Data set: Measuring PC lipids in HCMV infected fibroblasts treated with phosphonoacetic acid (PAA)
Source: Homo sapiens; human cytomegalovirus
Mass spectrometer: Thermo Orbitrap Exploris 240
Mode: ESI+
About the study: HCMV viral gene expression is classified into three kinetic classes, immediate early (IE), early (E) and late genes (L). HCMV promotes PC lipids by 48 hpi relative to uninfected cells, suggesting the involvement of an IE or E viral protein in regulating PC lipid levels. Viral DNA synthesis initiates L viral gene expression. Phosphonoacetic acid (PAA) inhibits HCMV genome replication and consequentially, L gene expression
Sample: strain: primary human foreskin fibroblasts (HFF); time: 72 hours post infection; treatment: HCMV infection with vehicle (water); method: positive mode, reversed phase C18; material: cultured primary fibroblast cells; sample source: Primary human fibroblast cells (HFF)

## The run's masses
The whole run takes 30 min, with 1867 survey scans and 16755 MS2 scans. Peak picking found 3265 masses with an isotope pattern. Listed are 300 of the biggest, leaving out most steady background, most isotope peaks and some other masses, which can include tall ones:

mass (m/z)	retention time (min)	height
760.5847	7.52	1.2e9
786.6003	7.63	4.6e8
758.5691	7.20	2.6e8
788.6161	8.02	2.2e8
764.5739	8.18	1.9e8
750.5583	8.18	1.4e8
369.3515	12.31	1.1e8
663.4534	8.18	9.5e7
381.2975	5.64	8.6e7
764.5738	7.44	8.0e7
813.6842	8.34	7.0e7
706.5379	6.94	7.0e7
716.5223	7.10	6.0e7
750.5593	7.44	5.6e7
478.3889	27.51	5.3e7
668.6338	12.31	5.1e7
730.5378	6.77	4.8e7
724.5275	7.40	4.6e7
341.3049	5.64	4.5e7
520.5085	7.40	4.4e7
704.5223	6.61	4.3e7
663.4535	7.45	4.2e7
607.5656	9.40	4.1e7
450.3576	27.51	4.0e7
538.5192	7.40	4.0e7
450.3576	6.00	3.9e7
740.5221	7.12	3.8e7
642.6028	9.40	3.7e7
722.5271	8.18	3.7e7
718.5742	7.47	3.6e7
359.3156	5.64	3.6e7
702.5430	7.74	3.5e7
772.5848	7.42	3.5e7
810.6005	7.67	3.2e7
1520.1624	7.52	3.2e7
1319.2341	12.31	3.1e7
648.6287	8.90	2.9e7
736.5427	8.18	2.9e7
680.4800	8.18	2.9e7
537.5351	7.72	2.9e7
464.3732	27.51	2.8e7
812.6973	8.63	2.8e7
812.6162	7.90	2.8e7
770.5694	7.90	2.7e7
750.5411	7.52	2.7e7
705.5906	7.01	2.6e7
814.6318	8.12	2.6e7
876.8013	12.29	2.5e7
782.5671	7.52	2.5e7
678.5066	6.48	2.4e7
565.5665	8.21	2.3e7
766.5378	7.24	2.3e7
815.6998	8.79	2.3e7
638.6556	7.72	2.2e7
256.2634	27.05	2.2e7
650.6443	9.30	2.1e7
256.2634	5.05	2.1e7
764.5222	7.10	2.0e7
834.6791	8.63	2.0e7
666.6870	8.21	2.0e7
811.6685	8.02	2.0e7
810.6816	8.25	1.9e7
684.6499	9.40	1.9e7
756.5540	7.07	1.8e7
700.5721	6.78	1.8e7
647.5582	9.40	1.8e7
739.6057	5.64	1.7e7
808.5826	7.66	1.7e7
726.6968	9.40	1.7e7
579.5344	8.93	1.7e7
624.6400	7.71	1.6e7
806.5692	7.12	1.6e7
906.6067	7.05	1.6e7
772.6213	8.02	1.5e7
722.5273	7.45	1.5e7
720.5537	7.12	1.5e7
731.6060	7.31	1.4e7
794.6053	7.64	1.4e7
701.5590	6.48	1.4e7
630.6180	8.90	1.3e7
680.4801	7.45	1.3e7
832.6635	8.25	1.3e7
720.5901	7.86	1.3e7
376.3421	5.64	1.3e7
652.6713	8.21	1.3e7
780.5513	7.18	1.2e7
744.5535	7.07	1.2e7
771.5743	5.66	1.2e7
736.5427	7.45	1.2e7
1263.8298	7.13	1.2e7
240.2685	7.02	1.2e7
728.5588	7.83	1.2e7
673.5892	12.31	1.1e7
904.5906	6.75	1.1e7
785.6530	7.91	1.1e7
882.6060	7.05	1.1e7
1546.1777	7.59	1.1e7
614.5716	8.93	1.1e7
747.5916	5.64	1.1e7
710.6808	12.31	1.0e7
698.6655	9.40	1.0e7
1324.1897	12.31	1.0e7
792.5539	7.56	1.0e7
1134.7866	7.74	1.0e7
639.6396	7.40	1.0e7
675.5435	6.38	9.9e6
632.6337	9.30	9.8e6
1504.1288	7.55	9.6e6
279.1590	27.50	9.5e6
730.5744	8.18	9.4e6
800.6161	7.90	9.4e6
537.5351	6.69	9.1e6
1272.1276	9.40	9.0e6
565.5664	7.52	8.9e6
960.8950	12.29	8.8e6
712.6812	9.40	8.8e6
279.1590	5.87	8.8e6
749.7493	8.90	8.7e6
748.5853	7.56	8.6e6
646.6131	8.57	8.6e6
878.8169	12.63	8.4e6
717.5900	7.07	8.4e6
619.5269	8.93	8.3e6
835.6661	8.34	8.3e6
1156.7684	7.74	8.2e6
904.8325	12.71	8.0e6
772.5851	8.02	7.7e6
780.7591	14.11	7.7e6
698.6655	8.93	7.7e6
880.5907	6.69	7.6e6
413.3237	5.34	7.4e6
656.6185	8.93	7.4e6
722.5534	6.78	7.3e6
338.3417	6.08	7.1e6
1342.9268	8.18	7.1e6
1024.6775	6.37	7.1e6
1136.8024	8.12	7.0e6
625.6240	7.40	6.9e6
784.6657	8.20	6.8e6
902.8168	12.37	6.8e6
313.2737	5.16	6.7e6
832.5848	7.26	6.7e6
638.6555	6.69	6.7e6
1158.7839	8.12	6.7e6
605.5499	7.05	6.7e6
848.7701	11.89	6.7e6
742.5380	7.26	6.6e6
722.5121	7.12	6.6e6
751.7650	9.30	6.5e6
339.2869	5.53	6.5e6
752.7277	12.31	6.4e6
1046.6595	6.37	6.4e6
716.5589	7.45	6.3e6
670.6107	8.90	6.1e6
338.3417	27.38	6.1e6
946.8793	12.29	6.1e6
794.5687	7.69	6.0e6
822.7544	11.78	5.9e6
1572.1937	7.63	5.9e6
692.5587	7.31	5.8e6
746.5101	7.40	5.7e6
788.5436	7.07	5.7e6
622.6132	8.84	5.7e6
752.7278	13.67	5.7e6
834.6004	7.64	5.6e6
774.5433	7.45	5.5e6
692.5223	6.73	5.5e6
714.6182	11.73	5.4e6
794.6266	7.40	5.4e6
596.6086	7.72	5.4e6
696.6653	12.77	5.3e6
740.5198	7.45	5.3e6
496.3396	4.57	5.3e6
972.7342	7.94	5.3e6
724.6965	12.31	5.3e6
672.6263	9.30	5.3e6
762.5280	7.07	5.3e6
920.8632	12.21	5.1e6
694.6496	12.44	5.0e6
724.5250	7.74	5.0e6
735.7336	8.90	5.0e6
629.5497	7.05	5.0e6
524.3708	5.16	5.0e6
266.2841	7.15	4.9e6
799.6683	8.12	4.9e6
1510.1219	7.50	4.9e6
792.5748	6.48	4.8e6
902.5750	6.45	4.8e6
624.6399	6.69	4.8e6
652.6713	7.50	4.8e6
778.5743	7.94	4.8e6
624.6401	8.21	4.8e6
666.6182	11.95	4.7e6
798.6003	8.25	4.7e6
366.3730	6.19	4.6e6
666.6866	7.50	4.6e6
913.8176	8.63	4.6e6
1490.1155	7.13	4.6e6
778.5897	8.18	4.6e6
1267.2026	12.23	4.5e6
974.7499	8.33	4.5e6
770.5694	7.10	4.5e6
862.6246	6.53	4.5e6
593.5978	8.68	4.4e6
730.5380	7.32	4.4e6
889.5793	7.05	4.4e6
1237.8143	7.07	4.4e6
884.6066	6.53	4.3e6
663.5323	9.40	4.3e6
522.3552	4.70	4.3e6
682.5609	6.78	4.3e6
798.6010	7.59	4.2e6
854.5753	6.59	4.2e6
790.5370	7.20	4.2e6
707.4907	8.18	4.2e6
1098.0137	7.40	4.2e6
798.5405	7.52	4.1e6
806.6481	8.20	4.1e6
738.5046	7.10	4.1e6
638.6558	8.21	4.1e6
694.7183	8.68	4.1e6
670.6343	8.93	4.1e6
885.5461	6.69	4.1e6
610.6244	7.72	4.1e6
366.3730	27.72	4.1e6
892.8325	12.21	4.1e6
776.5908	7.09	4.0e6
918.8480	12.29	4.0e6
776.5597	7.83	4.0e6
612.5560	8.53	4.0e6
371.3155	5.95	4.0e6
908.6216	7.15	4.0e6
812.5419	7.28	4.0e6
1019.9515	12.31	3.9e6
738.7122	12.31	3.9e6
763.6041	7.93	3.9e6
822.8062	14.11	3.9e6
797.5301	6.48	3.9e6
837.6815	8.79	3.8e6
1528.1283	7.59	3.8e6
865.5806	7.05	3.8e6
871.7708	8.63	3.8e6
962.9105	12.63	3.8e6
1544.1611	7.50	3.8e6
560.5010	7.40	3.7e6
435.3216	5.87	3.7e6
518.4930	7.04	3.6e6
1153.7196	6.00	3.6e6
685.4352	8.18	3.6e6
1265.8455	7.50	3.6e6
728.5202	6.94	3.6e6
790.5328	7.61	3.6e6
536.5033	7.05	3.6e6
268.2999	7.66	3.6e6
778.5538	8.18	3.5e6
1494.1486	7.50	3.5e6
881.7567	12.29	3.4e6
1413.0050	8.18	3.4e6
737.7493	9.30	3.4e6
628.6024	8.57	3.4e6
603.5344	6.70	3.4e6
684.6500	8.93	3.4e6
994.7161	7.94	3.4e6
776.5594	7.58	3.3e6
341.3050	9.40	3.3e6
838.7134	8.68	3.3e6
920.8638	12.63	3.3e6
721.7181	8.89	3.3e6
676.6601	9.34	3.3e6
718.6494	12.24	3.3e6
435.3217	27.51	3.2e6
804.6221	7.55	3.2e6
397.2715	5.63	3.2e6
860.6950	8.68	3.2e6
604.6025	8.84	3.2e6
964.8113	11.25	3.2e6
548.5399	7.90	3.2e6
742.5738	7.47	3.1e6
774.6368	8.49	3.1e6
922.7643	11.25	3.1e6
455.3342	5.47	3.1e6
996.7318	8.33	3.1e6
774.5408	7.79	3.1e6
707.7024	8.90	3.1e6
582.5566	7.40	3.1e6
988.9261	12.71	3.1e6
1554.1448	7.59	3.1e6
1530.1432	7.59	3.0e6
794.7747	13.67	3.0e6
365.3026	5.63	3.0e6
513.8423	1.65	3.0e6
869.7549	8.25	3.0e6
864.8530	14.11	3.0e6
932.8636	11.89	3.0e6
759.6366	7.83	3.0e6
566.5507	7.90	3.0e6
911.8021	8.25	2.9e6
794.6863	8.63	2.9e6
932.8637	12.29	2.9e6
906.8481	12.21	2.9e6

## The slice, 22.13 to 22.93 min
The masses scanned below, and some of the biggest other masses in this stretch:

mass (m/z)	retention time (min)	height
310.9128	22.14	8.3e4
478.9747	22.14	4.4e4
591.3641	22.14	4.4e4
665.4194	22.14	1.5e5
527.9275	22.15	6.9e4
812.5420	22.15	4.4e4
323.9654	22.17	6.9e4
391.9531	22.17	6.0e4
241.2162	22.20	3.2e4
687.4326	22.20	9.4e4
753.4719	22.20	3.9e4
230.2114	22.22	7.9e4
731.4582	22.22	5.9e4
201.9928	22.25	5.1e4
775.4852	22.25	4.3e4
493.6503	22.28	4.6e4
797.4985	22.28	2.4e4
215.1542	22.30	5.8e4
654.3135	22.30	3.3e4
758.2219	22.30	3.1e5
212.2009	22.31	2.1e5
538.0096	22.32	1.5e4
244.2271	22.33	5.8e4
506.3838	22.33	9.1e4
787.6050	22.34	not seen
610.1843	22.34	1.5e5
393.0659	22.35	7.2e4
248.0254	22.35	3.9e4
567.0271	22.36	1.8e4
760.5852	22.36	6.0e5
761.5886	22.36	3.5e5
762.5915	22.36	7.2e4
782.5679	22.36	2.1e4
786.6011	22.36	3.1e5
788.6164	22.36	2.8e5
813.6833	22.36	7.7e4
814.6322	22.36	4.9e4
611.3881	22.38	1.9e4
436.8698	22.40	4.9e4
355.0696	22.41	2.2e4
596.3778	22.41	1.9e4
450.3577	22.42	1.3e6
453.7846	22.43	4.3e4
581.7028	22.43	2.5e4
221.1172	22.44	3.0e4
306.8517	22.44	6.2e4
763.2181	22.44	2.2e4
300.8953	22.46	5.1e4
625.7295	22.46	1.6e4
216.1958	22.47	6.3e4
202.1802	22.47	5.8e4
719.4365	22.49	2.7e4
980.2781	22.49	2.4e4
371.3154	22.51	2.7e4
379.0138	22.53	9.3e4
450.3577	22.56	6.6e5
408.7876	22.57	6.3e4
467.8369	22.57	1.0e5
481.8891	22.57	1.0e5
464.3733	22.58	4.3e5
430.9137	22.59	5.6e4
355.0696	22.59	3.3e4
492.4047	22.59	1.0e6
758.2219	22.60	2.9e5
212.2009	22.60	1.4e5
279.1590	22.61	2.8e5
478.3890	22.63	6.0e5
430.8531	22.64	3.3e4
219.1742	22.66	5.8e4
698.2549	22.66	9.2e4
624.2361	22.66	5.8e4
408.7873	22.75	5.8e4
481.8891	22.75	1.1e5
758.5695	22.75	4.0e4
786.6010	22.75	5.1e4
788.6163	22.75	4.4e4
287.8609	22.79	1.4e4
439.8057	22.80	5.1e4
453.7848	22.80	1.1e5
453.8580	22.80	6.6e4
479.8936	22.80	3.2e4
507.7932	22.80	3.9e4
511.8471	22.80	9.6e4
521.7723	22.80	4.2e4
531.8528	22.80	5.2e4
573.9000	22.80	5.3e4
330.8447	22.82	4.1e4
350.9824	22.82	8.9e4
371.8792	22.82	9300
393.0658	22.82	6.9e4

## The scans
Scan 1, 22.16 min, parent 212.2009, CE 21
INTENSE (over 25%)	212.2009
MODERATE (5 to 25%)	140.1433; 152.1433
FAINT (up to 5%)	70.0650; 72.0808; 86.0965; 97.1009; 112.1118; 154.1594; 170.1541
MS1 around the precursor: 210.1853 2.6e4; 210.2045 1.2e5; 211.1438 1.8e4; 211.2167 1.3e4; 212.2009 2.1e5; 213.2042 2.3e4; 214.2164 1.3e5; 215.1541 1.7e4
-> Composition C13H26NO+; not identified further. Confidence 0.99.

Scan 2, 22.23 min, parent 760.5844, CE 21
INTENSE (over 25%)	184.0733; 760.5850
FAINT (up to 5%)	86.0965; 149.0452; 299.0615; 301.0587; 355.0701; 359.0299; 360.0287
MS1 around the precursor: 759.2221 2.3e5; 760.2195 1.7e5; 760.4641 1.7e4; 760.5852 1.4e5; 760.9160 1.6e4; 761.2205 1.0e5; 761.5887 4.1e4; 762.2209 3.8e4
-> Likely formula C42H82NO8P ([M+H]+, ion C42H83NO8P+). Confidence 0.90. Class: Glycerophospholipids.

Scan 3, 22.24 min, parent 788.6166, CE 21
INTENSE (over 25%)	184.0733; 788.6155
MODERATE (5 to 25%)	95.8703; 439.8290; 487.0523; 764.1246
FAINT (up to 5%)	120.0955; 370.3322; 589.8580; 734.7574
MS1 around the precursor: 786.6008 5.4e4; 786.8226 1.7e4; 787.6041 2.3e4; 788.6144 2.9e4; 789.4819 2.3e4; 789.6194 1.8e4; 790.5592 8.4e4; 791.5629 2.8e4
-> Level 3: PC 36:1 | C44H86NO8P | [M+H]+.

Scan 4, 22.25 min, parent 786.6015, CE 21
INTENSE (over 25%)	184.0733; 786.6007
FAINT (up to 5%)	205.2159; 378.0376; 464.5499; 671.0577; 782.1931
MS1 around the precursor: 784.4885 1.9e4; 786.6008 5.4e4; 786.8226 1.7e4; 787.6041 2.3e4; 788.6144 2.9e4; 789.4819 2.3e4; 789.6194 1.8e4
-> Lipid: PC 36:2 (C44H84NO8P, [M+H]+). Only the total of carbons and double bonds is known.

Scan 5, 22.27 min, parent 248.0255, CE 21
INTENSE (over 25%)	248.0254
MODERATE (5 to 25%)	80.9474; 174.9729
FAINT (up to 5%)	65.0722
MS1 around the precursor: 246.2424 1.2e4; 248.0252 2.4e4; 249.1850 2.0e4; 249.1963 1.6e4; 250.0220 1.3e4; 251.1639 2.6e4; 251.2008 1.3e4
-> Likely Thiamethoxam urea, CN1COCN(Cc2cnc(Cl)s2)C1=O (C8H10ClN3O2S, [M+H]+). A better scan would help confirm this. Confidence 0.76.
Ranked candidates for C8H10ClN3O2S [M+H]+:
76% Thiamethoxam urea, CN1COCN(Cc2cnc(Cl)s2)C1=O
24% other

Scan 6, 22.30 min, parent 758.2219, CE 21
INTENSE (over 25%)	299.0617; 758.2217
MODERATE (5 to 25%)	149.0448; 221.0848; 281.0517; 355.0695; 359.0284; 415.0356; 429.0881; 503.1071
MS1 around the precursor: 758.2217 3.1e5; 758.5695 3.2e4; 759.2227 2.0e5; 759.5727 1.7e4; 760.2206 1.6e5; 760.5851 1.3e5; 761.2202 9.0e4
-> No annotation.

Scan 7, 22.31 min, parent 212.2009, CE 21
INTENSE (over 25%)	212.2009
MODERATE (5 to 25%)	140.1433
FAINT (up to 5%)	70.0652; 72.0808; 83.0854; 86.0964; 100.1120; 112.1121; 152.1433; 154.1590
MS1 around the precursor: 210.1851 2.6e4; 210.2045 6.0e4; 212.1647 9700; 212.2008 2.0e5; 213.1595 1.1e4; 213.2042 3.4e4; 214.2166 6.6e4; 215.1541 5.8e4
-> Composition C13H26NO+; not identified further. Confidence 0.99.

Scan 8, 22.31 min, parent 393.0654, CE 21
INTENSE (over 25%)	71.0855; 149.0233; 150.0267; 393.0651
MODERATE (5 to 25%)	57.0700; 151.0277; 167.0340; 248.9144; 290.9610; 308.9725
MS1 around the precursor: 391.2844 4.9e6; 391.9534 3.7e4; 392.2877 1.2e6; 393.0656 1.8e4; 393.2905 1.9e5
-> Formula candidates: C14H22BrN2O6+ 0.09. The spectrum may be mixed.

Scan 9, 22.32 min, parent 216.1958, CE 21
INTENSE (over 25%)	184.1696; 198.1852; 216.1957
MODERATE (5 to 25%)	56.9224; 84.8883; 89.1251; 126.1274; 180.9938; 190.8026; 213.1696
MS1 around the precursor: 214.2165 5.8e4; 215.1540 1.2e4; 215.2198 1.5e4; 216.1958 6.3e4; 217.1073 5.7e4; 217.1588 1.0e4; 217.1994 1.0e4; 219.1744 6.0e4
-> Mass differences fit H2O to 198.1852, CH4O to 184.1696. Likely formula C12H25NO2 ([M+H]+, ion C12H26NO2+). Confidence 0.89.

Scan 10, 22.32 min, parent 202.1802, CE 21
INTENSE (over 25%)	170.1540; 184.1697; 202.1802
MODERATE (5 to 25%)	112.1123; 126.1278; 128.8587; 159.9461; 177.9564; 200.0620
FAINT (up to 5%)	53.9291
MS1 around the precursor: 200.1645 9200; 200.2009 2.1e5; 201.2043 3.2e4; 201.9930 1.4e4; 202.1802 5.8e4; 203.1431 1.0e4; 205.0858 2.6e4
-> Likely formula C11H23NO2 ([M+H]+, ion C11H24NO2+). Confidence 0.96.
Ranked candidates for C11H23NO2 [M+H]+:
11% 11-aminoundecanoicacid, NCCCCCCCCCCC(=O)O
89% other

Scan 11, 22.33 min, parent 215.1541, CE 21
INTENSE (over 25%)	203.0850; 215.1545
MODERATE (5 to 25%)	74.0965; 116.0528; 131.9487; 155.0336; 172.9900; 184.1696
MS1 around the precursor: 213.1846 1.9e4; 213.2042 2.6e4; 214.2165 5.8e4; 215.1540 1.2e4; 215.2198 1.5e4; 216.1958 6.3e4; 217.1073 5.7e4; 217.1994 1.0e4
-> No annotation. The spectrum may be mixed.

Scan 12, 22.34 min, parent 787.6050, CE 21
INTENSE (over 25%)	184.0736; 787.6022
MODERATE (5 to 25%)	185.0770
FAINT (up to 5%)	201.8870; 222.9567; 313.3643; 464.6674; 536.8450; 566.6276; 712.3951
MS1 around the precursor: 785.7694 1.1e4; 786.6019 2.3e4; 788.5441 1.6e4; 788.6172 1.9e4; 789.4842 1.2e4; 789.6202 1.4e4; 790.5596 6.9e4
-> Composition C44H85NO8P+; not identified further. Confidence 0.94. Class: Glycerophospholipids. The selected precursor is its M+1 isotope peak.

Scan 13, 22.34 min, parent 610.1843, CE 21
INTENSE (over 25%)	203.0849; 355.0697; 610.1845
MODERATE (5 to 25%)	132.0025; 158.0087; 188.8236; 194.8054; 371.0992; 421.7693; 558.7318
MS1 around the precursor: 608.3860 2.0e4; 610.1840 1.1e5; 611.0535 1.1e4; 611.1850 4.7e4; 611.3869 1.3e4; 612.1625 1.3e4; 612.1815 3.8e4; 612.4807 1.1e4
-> Likely siloxane background ion. A better scan would help confirm this. Confidence 0.93.

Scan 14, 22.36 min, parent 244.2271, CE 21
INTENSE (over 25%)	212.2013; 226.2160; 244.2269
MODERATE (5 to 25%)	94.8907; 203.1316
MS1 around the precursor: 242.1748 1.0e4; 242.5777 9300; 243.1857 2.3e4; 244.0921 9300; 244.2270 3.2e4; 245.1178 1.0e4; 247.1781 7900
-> Composition C14H30NO2+; not identified further. Confidence 0.98.

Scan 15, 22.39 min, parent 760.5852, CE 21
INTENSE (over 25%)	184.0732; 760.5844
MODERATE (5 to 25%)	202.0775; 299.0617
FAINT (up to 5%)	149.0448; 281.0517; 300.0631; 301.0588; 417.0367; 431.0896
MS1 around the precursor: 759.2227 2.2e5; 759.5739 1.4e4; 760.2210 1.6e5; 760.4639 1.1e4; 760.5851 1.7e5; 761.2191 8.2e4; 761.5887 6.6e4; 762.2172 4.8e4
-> Likely formula C42H82NO8P ([M+H]+, ion C42H83NO8P+). Confidence 0.95. Class: Glycerophospholipids.

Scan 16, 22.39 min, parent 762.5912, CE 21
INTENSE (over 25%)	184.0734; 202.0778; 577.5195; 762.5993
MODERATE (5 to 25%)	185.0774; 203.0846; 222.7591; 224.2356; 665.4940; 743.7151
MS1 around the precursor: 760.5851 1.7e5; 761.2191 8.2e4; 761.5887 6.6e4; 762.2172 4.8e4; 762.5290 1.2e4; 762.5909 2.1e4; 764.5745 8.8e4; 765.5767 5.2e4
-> Likely the lipid PC 34:1 (C42H82NO8P, [M+H]+). The selected precursor is its M+2 isotope peak. Confidence 0.79. The spectrum may be mixed.

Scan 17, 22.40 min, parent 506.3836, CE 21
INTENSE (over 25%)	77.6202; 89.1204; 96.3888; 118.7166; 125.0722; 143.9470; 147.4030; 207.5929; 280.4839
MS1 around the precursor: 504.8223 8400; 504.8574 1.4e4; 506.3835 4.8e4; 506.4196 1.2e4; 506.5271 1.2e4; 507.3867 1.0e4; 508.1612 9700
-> Best ion formula, uncertain: C30H52NO5+. A better scan would help confirm this. Much of the strong signal is not assigned to this ion.

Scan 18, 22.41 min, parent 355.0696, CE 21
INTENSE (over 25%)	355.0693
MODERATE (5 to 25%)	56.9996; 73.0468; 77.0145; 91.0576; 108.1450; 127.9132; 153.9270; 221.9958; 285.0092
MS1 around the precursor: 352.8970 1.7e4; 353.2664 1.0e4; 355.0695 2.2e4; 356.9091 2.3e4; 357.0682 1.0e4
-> Likely siloxane background ion. A better scan would help confirm this. Confidence 0.93.

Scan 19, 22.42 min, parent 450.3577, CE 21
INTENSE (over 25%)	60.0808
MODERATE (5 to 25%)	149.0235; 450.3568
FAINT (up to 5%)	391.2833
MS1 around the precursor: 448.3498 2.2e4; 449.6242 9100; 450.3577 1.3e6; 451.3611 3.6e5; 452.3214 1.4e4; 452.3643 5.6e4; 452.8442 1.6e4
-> Composition C27H48NO4+; not identified further. Confidence 0.97.

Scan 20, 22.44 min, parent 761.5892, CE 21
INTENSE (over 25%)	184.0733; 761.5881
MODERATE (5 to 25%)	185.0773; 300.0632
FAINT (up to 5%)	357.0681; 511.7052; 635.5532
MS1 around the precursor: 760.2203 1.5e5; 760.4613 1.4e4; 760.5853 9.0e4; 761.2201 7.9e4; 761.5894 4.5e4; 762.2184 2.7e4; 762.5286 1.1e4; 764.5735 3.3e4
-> Lipid PC 34:1 (C42H82NO8P, [M+H]+); chains and positions are not fixed. The selected precursor is its M+1 isotope peak. Confidence 0.90. The spectrum may be mixed.

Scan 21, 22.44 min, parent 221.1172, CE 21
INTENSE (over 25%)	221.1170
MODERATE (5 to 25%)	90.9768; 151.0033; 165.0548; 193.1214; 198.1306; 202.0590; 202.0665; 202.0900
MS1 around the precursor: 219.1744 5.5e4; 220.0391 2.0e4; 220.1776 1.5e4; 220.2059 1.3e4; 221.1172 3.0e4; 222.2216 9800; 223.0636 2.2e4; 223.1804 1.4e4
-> Mass differences fit CO to 193.1214, C4H8 to 165.0548. Best ion formula, uncertain: C13H17O3+.

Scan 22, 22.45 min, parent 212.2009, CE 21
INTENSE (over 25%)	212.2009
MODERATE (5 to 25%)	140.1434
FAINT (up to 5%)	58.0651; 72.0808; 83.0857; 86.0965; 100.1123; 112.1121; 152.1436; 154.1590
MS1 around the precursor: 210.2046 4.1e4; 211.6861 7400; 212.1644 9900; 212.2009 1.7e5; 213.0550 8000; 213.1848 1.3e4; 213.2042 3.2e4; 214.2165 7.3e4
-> Composition C13H26NO+; not identified further. Confidence 0.99.

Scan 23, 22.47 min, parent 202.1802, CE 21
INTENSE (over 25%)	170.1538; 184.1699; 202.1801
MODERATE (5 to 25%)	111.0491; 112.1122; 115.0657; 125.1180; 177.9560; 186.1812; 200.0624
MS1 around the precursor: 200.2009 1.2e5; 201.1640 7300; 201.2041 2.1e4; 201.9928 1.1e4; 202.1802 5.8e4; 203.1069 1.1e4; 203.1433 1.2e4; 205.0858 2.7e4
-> Likely formula C11H23NO2 ([M+H]+, ion C11H24NO2+). Confidence 0.96.
Ranked candidates for C11H23NO2 [M+H]+:
11% 11-aminoundecanoicacid, NCCCCCCCCCCC(=O)O
89% other

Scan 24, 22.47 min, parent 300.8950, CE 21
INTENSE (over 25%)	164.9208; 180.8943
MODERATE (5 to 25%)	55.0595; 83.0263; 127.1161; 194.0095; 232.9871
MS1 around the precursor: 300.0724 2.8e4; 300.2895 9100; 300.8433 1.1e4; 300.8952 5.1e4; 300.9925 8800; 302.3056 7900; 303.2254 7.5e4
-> Likely inorganic or metal-containing ion. Confidence 0.80.

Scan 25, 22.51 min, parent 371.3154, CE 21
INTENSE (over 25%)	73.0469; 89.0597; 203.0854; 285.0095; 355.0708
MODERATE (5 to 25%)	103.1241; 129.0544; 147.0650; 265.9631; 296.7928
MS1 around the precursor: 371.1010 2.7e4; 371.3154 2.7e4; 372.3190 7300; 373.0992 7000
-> Likely siloxane background ion. A better scan would help confirm this. Confidence 0.93. The spectrum may be mixed.

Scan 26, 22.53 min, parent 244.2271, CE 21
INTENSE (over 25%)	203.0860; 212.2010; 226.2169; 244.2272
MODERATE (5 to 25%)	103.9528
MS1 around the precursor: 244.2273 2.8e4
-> Mass differences fit H2O to 226.2169, CH4O to 212.2010. Best ion formula, uncertain: C14H30NO2+.

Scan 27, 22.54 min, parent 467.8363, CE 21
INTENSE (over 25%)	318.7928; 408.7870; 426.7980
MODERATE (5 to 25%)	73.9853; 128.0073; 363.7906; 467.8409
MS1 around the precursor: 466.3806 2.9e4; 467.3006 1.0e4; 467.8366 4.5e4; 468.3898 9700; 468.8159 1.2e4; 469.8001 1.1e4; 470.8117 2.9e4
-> Likely inorganic or metal-containing ion. Confidence 0.80.

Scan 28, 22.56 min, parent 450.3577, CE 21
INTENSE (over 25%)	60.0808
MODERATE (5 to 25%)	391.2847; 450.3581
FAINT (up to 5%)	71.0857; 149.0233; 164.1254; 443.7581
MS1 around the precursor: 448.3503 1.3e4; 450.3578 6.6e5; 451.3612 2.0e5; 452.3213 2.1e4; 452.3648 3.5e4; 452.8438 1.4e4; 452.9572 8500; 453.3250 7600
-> Composition C27H48NO4+; not identified further. Confidence 0.97.

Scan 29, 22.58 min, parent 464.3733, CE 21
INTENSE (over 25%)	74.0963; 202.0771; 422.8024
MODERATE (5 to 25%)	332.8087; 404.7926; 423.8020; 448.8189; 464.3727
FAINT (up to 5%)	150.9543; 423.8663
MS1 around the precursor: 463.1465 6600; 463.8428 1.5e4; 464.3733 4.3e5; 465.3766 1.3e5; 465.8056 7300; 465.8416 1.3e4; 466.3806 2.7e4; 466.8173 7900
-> Best ion formula, uncertain: C28H50NO4+. A better scan would help confirm this. Confidence 0.81.

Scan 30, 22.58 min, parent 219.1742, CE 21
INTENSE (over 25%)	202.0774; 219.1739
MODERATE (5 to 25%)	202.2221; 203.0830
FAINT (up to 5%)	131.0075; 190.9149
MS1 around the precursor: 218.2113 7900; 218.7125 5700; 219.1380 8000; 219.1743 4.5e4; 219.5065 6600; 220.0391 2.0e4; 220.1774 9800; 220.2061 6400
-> Best ion formula, uncertain: C15H23O+. A better scan would help confirm this.

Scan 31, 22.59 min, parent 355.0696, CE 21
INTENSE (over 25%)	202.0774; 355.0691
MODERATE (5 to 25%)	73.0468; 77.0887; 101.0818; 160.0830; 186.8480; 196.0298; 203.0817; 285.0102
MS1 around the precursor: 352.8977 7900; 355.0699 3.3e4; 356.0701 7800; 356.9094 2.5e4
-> Likely siloxane background ion. A better scan would help confirm this. Confidence 0.93.

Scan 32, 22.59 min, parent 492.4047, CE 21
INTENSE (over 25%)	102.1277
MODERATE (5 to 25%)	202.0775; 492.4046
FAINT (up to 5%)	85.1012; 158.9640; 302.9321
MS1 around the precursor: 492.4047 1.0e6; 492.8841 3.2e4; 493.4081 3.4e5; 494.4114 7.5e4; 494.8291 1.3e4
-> Tentatively CCCCCCNC(=O)CCC(C)C1CCC2C3C(O)CC4CC(O)CCC4(C)C3CC(O)C12C or a related isomer (C30H53NO4, [M+H]+). Confidence 0.61.
Ranked candidates for C30H53NO4 [M+H]+:
24% CCCCCCNC(=O)CCC(C)C1CCC2C3C(O)CC4CC(O)CCC4(C)C3CC(O)C12C
4% CCCCCCNC(=O)CCC(C)C1CCC2C3C(O)C(O)C4CC(O)CCC4(C)C3CCC12C (in silico)
72% other

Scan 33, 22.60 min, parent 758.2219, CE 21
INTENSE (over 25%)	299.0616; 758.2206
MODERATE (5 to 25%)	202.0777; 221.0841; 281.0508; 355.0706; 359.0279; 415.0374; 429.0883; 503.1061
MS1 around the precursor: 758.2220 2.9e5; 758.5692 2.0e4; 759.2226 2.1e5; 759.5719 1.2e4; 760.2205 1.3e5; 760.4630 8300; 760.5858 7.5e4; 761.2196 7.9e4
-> Unknown.

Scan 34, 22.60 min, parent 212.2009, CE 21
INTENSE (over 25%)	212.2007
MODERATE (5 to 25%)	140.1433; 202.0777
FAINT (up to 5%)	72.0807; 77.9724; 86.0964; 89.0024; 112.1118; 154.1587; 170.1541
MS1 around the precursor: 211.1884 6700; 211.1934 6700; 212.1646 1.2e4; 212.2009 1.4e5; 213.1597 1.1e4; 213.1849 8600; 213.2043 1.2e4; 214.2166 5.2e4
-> Composition C13H26NO+; not identified further. Confidence 0.99.

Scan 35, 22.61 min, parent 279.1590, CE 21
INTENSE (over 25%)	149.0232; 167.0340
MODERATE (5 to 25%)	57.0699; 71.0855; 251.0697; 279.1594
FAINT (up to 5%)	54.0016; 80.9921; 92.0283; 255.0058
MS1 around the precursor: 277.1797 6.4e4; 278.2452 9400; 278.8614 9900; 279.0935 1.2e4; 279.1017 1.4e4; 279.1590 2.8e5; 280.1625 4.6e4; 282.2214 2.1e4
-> Tentatively MEHP, CCCCC(CC)COC(=O)c1ccccc1C(=O)O (C16H22O4, [M+H]+). Confidence 0.66. Class: Benzene and substituted derivatives.
Ranked candidates for C16H22O4 [M+H]+:
66% MEHP, CCCCC(CC)COC(=O)c1ccccc1C(=O)O
4% Octyl hydrogen phthalate, CCCCCCCCOC(=O)c1ccccc1C(=O)O
30% other

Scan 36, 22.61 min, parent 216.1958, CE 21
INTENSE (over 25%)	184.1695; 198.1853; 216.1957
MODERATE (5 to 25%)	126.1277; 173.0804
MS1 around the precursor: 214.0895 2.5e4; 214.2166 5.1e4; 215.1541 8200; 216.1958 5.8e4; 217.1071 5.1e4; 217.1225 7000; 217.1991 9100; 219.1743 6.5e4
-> Likely formula C12H25NO2 ([M+H]+, ion C12H26NO2+). Confidence 0.91.

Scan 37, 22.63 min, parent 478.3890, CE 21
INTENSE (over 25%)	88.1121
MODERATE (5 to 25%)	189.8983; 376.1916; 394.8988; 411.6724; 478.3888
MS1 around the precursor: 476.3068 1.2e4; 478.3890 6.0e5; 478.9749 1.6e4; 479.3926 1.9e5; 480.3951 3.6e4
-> Composition C29H52NO4+; not identified further. Confidence 0.90. Class: Steroids and steroid derivatives.

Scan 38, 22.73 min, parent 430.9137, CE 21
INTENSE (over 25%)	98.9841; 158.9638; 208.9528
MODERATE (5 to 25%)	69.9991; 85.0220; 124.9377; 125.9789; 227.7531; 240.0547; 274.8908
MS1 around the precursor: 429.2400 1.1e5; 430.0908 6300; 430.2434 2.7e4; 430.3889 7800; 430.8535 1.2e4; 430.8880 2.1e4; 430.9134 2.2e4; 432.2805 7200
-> Likely salt cluster ion. Confidence 0.65. The spectrum may be mixed.

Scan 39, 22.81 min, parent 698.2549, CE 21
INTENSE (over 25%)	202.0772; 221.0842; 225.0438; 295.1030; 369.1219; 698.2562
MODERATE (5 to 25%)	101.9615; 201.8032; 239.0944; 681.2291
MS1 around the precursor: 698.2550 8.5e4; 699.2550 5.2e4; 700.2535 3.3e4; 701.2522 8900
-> Likely siloxane background ion. A better scan would help confirm this. Confidence 0.93.

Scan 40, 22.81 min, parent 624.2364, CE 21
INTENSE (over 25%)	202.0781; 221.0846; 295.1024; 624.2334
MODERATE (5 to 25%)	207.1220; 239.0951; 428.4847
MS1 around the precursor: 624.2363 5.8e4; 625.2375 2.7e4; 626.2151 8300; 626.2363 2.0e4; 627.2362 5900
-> Unknown.

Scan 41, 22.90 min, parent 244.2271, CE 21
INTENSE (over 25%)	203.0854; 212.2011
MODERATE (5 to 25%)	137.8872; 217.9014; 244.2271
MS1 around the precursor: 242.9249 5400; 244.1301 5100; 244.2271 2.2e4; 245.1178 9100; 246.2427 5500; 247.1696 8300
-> Mass differences fit CH4O to 212.2011. Composition C14H30NO2+; not identified further. A better scan would help confirm this. Much of the strong signal is not assigned to this ion.

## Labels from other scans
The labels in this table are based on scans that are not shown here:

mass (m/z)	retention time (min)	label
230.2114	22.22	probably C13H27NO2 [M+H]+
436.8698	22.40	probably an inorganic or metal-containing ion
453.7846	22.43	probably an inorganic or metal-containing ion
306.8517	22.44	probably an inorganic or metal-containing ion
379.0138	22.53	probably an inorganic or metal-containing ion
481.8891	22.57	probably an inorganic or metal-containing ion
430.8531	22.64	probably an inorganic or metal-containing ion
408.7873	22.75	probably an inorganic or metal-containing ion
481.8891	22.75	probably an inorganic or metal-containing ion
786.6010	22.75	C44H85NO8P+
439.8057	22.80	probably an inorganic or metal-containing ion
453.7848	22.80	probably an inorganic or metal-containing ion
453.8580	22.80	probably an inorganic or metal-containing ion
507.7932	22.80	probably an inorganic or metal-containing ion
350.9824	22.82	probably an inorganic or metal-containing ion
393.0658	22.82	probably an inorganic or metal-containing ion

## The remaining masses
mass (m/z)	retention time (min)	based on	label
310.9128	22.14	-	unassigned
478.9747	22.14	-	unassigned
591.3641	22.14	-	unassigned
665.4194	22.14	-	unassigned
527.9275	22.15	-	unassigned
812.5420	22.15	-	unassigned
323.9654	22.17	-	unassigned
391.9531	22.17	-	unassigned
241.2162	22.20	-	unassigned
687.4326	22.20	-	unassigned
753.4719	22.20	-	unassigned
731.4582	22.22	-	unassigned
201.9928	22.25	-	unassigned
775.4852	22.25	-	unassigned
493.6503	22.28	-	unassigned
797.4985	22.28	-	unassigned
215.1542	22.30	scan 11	unassigned
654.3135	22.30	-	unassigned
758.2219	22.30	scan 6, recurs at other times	unassigned (perhaps background, or a peak's tail)
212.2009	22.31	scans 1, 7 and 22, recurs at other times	C13H26NO+ (perhaps background, or a peak's tail)
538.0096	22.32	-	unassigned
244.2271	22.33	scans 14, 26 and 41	C14H30NO2+
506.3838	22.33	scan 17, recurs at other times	tentatively C30H52NO5+ (the spectrum may be mixed) (perhaps background, or a peak's tail)
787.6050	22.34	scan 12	perhaps an isotope peak of C44H85NO8P+ (not in the survey scan, so doubtful)
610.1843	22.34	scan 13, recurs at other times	probably a siloxane background ion (perhaps background, or a peak's tail)
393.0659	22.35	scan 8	unassigned
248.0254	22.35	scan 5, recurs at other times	likely Thiamethoxam urea, C8H10ClN3O2S [M+H]+ (perhaps background, or a peak's tail)
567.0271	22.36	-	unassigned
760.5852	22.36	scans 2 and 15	probably C42H82NO8P [M+H]+
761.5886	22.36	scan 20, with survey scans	probably an isotope peak of 760.5852
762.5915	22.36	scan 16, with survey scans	probably an isotope peak of 760.5852
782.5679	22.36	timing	probably [M+Na]+ of the molecule that gives 760.5852 (C42H82NO8P)
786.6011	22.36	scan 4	PC 36:2, C44H84NO8P [M+H]+
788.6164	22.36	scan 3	PC 36:1, C44H86NO8P [M+H]+
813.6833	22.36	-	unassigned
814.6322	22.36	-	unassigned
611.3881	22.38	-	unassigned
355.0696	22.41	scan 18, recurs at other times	probably a siloxane background ion (perhaps background, or a peak's tail)
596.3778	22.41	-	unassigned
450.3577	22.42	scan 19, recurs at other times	C27H48NO4+ (perhaps background, or a peak's tail)
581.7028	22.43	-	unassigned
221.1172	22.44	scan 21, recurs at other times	tentatively C13H17O3+ (perhaps background, or a peak's tail)
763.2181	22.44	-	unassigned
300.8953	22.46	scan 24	probably an inorganic or metal-containing ion
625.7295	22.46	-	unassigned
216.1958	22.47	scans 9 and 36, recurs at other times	probably C12H25NO2 [M+H]+ (perhaps background, or a peak's tail)
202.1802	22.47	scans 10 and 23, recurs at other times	probably C11H23NO2 [M+H]+ (perhaps background, or a peak's tail)
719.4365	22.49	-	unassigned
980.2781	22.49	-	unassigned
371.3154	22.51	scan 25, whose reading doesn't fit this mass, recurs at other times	unassigned (perhaps background, or a peak's tail)
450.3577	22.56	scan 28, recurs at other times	C27H48NO4+ (perhaps background, or a peak's tail)
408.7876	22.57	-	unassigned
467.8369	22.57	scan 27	probably an inorganic or metal-containing ion
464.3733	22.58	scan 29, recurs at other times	tentatively C28H50NO4+ (perhaps background, or a peak's tail)
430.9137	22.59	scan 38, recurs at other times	probably a salt cluster ion (perhaps background, or a peak's tail)
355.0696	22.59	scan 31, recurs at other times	probably a siloxane background ion (perhaps background, or a peak's tail)
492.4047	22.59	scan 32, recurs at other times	tentatively CCCCCCNC(=O)CCC(C)C1CCC2C3C(O)CC4CC(O)CCC4(C)C3CC(O)C12C or an isomer, C30H53NO4 [M+H]+ (perhaps background, or a peak's tail)
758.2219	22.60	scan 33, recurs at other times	unassigned (perhaps background, or a peak's tail)
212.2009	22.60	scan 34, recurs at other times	C13H26NO+ (perhaps background, or a peak's tail)
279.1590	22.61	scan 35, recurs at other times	tentatively MEHP, C16H22O4 [M+H]+, usually a lab contaminant (perhaps background, or a peak's tail)
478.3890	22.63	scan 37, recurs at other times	C29H52NO4+ (perhaps background, or a peak's tail)
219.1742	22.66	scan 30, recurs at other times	tentatively C15H23O+ (perhaps background, or a peak's tail)
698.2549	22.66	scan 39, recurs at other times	probably a siloxane background ion (perhaps background, or a peak's tail)
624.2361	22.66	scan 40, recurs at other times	unassigned (perhaps background, or a peak's tail)
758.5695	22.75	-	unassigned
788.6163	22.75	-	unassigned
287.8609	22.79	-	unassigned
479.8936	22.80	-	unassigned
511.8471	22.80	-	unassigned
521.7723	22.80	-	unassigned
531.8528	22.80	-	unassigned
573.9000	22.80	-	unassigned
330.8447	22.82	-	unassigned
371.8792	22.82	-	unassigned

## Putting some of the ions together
- At 22.36 min, 2 masses probably come from one molecule, C42H82NO8P: 760.5852 [M+H]+ and 782.5679 [M+Na]+.